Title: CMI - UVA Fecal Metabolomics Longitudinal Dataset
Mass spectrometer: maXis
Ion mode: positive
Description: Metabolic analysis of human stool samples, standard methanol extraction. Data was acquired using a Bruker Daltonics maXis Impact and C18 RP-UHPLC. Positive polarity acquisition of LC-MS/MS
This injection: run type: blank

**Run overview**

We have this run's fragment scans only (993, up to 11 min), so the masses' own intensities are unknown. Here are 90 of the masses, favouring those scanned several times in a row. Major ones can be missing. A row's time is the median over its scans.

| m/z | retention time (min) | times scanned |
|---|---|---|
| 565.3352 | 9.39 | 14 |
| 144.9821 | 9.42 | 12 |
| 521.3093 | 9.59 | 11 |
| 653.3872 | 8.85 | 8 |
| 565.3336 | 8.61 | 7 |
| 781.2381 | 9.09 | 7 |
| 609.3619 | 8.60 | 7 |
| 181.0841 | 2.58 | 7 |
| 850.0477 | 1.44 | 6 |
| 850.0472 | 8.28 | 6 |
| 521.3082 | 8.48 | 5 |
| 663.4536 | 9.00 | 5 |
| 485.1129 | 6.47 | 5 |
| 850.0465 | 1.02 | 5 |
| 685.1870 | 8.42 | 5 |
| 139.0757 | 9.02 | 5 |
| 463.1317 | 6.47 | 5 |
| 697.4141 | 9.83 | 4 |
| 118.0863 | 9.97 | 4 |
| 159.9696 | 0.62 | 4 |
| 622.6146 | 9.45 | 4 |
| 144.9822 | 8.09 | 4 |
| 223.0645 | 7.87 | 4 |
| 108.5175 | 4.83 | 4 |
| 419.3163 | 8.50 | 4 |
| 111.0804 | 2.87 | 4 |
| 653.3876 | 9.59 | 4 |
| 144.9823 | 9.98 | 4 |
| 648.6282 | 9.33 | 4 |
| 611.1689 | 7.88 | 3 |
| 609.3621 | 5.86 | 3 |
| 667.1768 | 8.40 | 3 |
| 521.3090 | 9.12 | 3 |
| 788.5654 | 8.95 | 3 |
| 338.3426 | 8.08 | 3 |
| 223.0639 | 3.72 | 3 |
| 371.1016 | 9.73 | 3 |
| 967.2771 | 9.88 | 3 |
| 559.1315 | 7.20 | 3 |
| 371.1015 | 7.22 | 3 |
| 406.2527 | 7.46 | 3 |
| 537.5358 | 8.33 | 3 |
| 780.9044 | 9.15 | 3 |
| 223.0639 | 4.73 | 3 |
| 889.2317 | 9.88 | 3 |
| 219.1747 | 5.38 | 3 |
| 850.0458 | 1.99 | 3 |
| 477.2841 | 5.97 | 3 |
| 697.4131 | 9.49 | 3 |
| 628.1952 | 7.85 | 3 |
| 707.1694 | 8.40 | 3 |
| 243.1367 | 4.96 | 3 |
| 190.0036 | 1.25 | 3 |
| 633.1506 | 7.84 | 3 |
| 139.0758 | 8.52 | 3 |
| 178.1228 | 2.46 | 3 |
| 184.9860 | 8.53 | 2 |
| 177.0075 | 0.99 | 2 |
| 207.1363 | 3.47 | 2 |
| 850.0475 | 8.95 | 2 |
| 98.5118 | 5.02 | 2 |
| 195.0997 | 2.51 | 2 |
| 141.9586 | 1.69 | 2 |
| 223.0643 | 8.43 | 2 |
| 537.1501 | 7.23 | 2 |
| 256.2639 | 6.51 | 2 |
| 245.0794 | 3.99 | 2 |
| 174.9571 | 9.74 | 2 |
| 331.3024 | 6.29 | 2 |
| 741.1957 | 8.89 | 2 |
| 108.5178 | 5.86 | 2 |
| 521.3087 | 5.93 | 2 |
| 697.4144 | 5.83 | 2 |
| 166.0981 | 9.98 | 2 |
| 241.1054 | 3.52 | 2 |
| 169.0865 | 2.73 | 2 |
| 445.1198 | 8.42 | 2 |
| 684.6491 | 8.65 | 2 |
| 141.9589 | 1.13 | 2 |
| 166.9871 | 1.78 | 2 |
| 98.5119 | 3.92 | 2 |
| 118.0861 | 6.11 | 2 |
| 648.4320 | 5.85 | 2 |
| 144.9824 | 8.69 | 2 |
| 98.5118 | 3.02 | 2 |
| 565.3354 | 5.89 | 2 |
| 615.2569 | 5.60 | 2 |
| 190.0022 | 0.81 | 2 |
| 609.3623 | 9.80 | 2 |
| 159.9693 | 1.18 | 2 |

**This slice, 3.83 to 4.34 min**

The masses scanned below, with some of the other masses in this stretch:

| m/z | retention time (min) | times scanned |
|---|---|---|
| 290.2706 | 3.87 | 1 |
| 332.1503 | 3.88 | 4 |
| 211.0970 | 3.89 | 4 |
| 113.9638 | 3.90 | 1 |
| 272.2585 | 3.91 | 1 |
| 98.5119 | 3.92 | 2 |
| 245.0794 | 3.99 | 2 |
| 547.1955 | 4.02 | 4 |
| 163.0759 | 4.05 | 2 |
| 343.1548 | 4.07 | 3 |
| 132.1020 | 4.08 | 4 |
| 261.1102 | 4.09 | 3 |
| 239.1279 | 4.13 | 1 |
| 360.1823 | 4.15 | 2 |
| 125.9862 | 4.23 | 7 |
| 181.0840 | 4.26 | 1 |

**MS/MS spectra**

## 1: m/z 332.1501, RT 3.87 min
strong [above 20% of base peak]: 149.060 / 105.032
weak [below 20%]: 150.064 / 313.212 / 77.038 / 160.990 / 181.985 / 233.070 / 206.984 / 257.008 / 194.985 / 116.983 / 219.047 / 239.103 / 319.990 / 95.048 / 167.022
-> Best structure, with high confidence: Diethylene glycol dibenzoate, O=C(OCCOCCOC(=O)c1ccccc1)c1ccccc1 (C18H18O5, [M+NH4]+). Likely class: Benzene and substituted derivatives. A better scan would help confirm this.
Peak assignments: 149.060 = C9H9O2+ (*CCOC(=O)c1ccccc1) | 105.032 = C7H5O+ benzoyl
Chance of each structure for C18H18O5 [M+NH4]+: Diethylene glycol dibenzoate, O=C(OCCOCCOC(=O)c1ccccc1)c1ccccc1 (0.91) | none of these (0.09)

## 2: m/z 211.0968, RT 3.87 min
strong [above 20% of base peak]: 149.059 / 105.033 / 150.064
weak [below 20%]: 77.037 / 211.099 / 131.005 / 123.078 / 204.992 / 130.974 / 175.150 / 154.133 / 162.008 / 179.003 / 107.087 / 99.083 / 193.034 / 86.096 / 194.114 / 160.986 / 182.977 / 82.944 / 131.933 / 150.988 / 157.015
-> Tentatively 2-(2-Hydroxyethoxy)ethyl benzoate, O=C(OCCOCCO)c1ccccc1 (C11H14O4, [M+H]+). Likely class: Benzene and substituted derivatives. A better scan would help confirm this.
Peak assignments: 211.099 = precursor | 149.059 = C9H9O2+ | 105.033 = C7H5O+
Chance of each structure for C11H14O4 [M+H]+: 2-(2-Hydroxyethoxy)ethyl benzoate, O=C(OCCOCCO)c1ccccc1 (0.51) | none of these (0.49)

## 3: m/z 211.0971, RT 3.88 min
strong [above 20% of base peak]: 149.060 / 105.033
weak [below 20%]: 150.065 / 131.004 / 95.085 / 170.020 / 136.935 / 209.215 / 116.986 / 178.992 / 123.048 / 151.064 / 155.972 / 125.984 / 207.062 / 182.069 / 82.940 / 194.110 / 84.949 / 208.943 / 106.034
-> Tentatively 2-(2-Hydroxyethoxy)ethyl benzoate, O=C(OCCOCCO)c1ccccc1 (C11H14O4, [M+H]+). Likely class: Benzene and substituted derivatives. A better scan would help confirm this.
Peak assignments: 149.060 = C9H9O2+ | 105.033 = C7H5O+ | 95.085 = C7H11+
Chance of each structure for C11H14O4 [M+H]+: 2-(2-Hydroxyethoxy)ethyl benzoate, O=C(OCCOCCO)c1ccccc1 (0.51) | none of these (0.49)

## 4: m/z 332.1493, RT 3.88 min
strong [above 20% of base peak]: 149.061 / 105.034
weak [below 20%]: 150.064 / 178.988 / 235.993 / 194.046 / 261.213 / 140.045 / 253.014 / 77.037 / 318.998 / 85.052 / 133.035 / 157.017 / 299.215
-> Best structure, with high confidence: Diethylene glycol dibenzoate, O=C(OCCOCCOC(=O)c1ccccc1)c1ccccc1 (C18H18O5, [M+NH4]+). Likely class: Benzene and substituted derivatives. A better scan would help confirm this.
Peak assignments: 149.061 = C9H9O2+ (*CCOC(=O)c1ccccc1) | 105.034 = C7H5O+ benzoyl
Chance of each structure for C18H18O5 [M+NH4]+: Diethylene glycol dibenzoate, O=C(OCCOCCOC(=O)c1ccccc1)c1ccccc1 (0.91) | none of these (0.09)

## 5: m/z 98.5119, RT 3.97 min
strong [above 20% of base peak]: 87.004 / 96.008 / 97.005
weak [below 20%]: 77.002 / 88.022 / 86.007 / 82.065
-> No confident formula. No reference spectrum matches.

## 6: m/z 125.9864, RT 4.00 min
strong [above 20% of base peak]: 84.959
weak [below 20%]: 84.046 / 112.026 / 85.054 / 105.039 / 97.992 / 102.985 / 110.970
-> Likely inorganic or metal-containing ion. A better scan would help confirm this.

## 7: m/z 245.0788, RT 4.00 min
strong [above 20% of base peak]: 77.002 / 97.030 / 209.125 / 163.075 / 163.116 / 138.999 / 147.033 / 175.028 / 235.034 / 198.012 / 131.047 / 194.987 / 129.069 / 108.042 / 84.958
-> C12H14NaO4+; most likely C12H14O4 as [M+Na]+. No structure assigned.

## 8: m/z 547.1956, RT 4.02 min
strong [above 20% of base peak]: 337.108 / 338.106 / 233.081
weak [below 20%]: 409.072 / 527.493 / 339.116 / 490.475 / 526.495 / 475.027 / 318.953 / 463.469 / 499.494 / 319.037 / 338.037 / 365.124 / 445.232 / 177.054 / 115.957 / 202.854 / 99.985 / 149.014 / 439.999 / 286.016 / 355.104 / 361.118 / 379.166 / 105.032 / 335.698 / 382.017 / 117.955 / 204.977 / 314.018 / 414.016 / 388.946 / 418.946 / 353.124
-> Formula candidates: C27H30F3N4O3S+ 0.15. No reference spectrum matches.

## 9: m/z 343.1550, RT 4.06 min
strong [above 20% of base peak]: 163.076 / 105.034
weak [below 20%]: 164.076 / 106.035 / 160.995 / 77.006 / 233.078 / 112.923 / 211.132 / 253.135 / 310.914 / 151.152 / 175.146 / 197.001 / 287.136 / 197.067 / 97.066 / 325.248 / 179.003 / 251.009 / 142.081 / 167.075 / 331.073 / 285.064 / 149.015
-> Tentatively Di(propylene glycol) dibenzoate, CC(COCC(C)OC(=O)c1ccccc1)OC(=O)c1ccccc1 or a related isomer (C20H22O5, [M+H]+). A better scan would help confirm this.
Peak assignments: 211.132 = C12H19O3+ | 163.076 = C10H11O2+ | 105.034 = C7H5O+
Chance of each structure for C20H22O5 [M+H]+: Di(propylene glycol) dibenzoate, CC(COCC(C)OC(=O)c1ccccc1)OC(=O)c1ccccc1 (0.39) | 2-(2-benzoyloxypropoxy)propyl benzoate, CC(COC(=O)c1ccccc1)OCC(C)OC(=O)c1ccccc1 (0.09) | 3-(3-benzoyloxypropoxy)propyl benzoate, O=C(OCCCOCCCOC(=O)c1ccccc1)c1ccccc1 (0.08) | 3-(2-benzoyloxypropoxy)propyl benzoate, CC(COCCCOC(=O)c1ccccc1)OC(=O)c1ccccc1 (0.04) | none of these (0.40)

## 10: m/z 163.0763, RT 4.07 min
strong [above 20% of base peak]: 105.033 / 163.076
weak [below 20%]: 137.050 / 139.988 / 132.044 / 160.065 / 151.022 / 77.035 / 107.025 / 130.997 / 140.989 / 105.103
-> Ion formula C10H11O2+; adduct and structure open. A better scan would help confirm this.
Peak assignments: 163.076 = precursor | 105.033 = C7H5O+
Chance of each structure: Allyl benzoate, C=CCOC(=O)c1ccccc1 as [M+H]+ (0.30) | Benzoylacetone, CC(=O)CC(=O)c1ccccc1 as [M+H]+ (0.09) | 3-hydroxypropyl benzoate, O=C(OCCCO)c1ccccc1 as [M+H-H2O]+ (0.05) | none of these (0.56)

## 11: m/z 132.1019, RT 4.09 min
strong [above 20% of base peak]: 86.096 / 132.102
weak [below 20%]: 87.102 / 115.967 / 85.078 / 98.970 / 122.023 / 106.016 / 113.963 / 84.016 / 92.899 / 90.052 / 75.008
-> C6H14NO2+; most likely C6H13NO2 as [M+H]+. No structure assigned. Likely class: Carboxylic acids and derivatives. A better scan would help confirm this.
Peak assignments: 132.102 = precursor | 86.096 = C5H12N+
Chance of each structure for C6H13NO2 [M+H]+: Isoleucine, CCC(C)C(N)C(=O)O (0.11) | Leucine, CC(C)CC(N)C(=O)O (0.04) | none of these (0.85)

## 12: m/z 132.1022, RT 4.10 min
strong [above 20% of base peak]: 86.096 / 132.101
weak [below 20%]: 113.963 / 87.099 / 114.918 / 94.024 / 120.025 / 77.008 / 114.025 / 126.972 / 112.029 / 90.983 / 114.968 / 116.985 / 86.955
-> C6H14NO2+; most likely C6H13NO2 as [M+H]+. No structure assigned. A better scan would help confirm this.
Peak assignments: 132.101 = precursor | 86.096 = C5H12N+
Chance of each structure for C6H13NO2 [M+H]+: Leucine, CC(C)CC(N)C(=O)O (0.41) | Isoleucine, CCC(C)C(N)C(=O)O (0.08) | none of these (0.51)

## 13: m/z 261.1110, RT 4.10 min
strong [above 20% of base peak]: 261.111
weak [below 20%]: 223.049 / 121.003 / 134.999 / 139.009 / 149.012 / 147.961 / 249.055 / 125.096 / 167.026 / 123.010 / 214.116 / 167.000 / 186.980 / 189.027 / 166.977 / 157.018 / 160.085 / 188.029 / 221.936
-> Tentative composition C13H18NaO4+. Another ion of the same compound would help confirm this.

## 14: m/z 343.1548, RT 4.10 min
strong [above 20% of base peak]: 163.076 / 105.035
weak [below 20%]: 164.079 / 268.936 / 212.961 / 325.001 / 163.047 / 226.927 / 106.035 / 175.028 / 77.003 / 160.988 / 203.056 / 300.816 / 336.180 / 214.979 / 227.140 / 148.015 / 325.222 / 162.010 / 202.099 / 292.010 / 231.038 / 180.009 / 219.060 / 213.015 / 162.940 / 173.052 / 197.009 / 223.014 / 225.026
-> Likely Di(propylene glycol) dibenzoate, CC(COCC(C)OC(=O)c1ccccc1)OC(=O)c1ccccc1 or a close isomer (C20H22O5, [M+H]+). Likely class: Benzene and substituted derivatives.
Peak assignments: 163.076 = C10H11O2+
Chance of each structure for C20H22O5 [M+H]+: Di(propylene glycol) dibenzoate, CC(COCC(C)OC(=O)c1ccccc1)OC(=O)c1ccccc1 (0.43) | 2-(2-benzoyloxypropoxy)propyl benzoate, CC(COC(=O)c1ccccc1)OCC(C)OC(=O)c1ccccc1 (0.08) | 3-(3-benzoyloxypropoxy)propyl benzoate, O=C(OCCCOCCCOC(=O)c1ccccc1)c1ccccc1 (0.07) | none of these (0.42)

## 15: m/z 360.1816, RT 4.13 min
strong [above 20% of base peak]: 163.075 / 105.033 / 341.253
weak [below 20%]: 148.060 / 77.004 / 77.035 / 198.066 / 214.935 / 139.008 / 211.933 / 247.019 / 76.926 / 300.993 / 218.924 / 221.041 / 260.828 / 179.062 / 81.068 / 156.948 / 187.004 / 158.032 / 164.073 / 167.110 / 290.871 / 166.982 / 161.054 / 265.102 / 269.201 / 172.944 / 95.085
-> Tentative composition C20H26NO5+.
Peak assignments: 198.066 = C13H10O2+• | 163.075 = C10H11O2+ | 148.060 = C5H10NO4+ | 105.033 = C7H5O+ | 95.085 = C7H11+
Chance of each structure for C20H22O5 [M+NH4]+: Di(propylene glycol) dibenzoate, CC(COCC(C)OC(=O)c1ccccc1)OC(=O)c1ccccc1 (0.19) | 2-(2-benzoyloxypropoxy)propyl benzoate, CC(COC(=O)c1ccccc1)OCC(C)OC(=O)c1ccccc1 (0.06) | none of these (0.75)

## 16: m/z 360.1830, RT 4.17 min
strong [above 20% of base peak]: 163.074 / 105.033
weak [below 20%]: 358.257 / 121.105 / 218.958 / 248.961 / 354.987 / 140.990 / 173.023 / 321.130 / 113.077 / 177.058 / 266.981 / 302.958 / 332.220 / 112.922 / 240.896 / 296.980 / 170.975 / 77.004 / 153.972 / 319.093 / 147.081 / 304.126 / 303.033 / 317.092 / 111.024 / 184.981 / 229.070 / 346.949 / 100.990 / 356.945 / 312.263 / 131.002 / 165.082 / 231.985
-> Tentative composition C20H26NO5+. A better scan would help confirm this. Some main peaks are unassigned, so the spectrum may be mixed.

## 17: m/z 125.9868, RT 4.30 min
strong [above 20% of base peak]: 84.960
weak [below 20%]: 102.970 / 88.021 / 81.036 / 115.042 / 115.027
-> Likely calcium adduct ion: CaC3H4NO2+.

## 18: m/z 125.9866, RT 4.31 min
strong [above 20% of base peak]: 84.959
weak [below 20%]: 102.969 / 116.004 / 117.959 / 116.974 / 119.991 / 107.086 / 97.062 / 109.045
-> Likely calcium adduct ion: CaC3H4NO2+.

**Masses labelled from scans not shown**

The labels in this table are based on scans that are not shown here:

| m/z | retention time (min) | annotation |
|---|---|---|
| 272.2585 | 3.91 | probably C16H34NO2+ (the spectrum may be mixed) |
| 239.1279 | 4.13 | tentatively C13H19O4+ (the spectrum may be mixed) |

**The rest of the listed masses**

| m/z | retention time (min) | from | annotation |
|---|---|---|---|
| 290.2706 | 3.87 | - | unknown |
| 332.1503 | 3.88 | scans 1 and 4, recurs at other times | likely Diethylene glycol dibenzoate, C18H18O5 [M+NH4]+, usually a lab contaminant (perhaps background, or a peak's tail) |
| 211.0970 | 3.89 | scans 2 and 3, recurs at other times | tentatively 2-(2-Hydroxyethoxy)ethyl benzoate, C11H14O4 [M+H]+, usually a lab contaminant (perhaps background, or a peak's tail) |
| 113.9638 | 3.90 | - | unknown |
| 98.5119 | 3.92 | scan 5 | unknown |
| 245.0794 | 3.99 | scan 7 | probably C12H14O4 [M+Na]+ |
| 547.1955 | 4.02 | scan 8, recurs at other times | unknown (perhaps background, or a peak's tail) |
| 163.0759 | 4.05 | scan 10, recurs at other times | probably C10H11O2+ (perhaps background, or a peak's tail) |
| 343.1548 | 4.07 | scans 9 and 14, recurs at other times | likely Di(propylene glycol) dibenzoate or an isomer, C20H22O5 [M+H]+, usually a lab contaminant (perhaps background, or a peak's tail) |
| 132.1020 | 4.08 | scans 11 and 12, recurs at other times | probably C6H13NO2 [M+H]+ (perhaps background, or a peak's tail) |
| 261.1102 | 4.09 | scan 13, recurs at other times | tentatively C13H18NaO4+ (perhaps background, or a peak's tail) |
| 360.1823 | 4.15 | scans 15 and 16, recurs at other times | tentatively C20H26NO5+ (perhaps background, or a peak's tail) |
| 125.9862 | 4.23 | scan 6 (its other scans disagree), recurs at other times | probably an inorganic or metal-containing ion (perhaps background, or a peak's tail) |
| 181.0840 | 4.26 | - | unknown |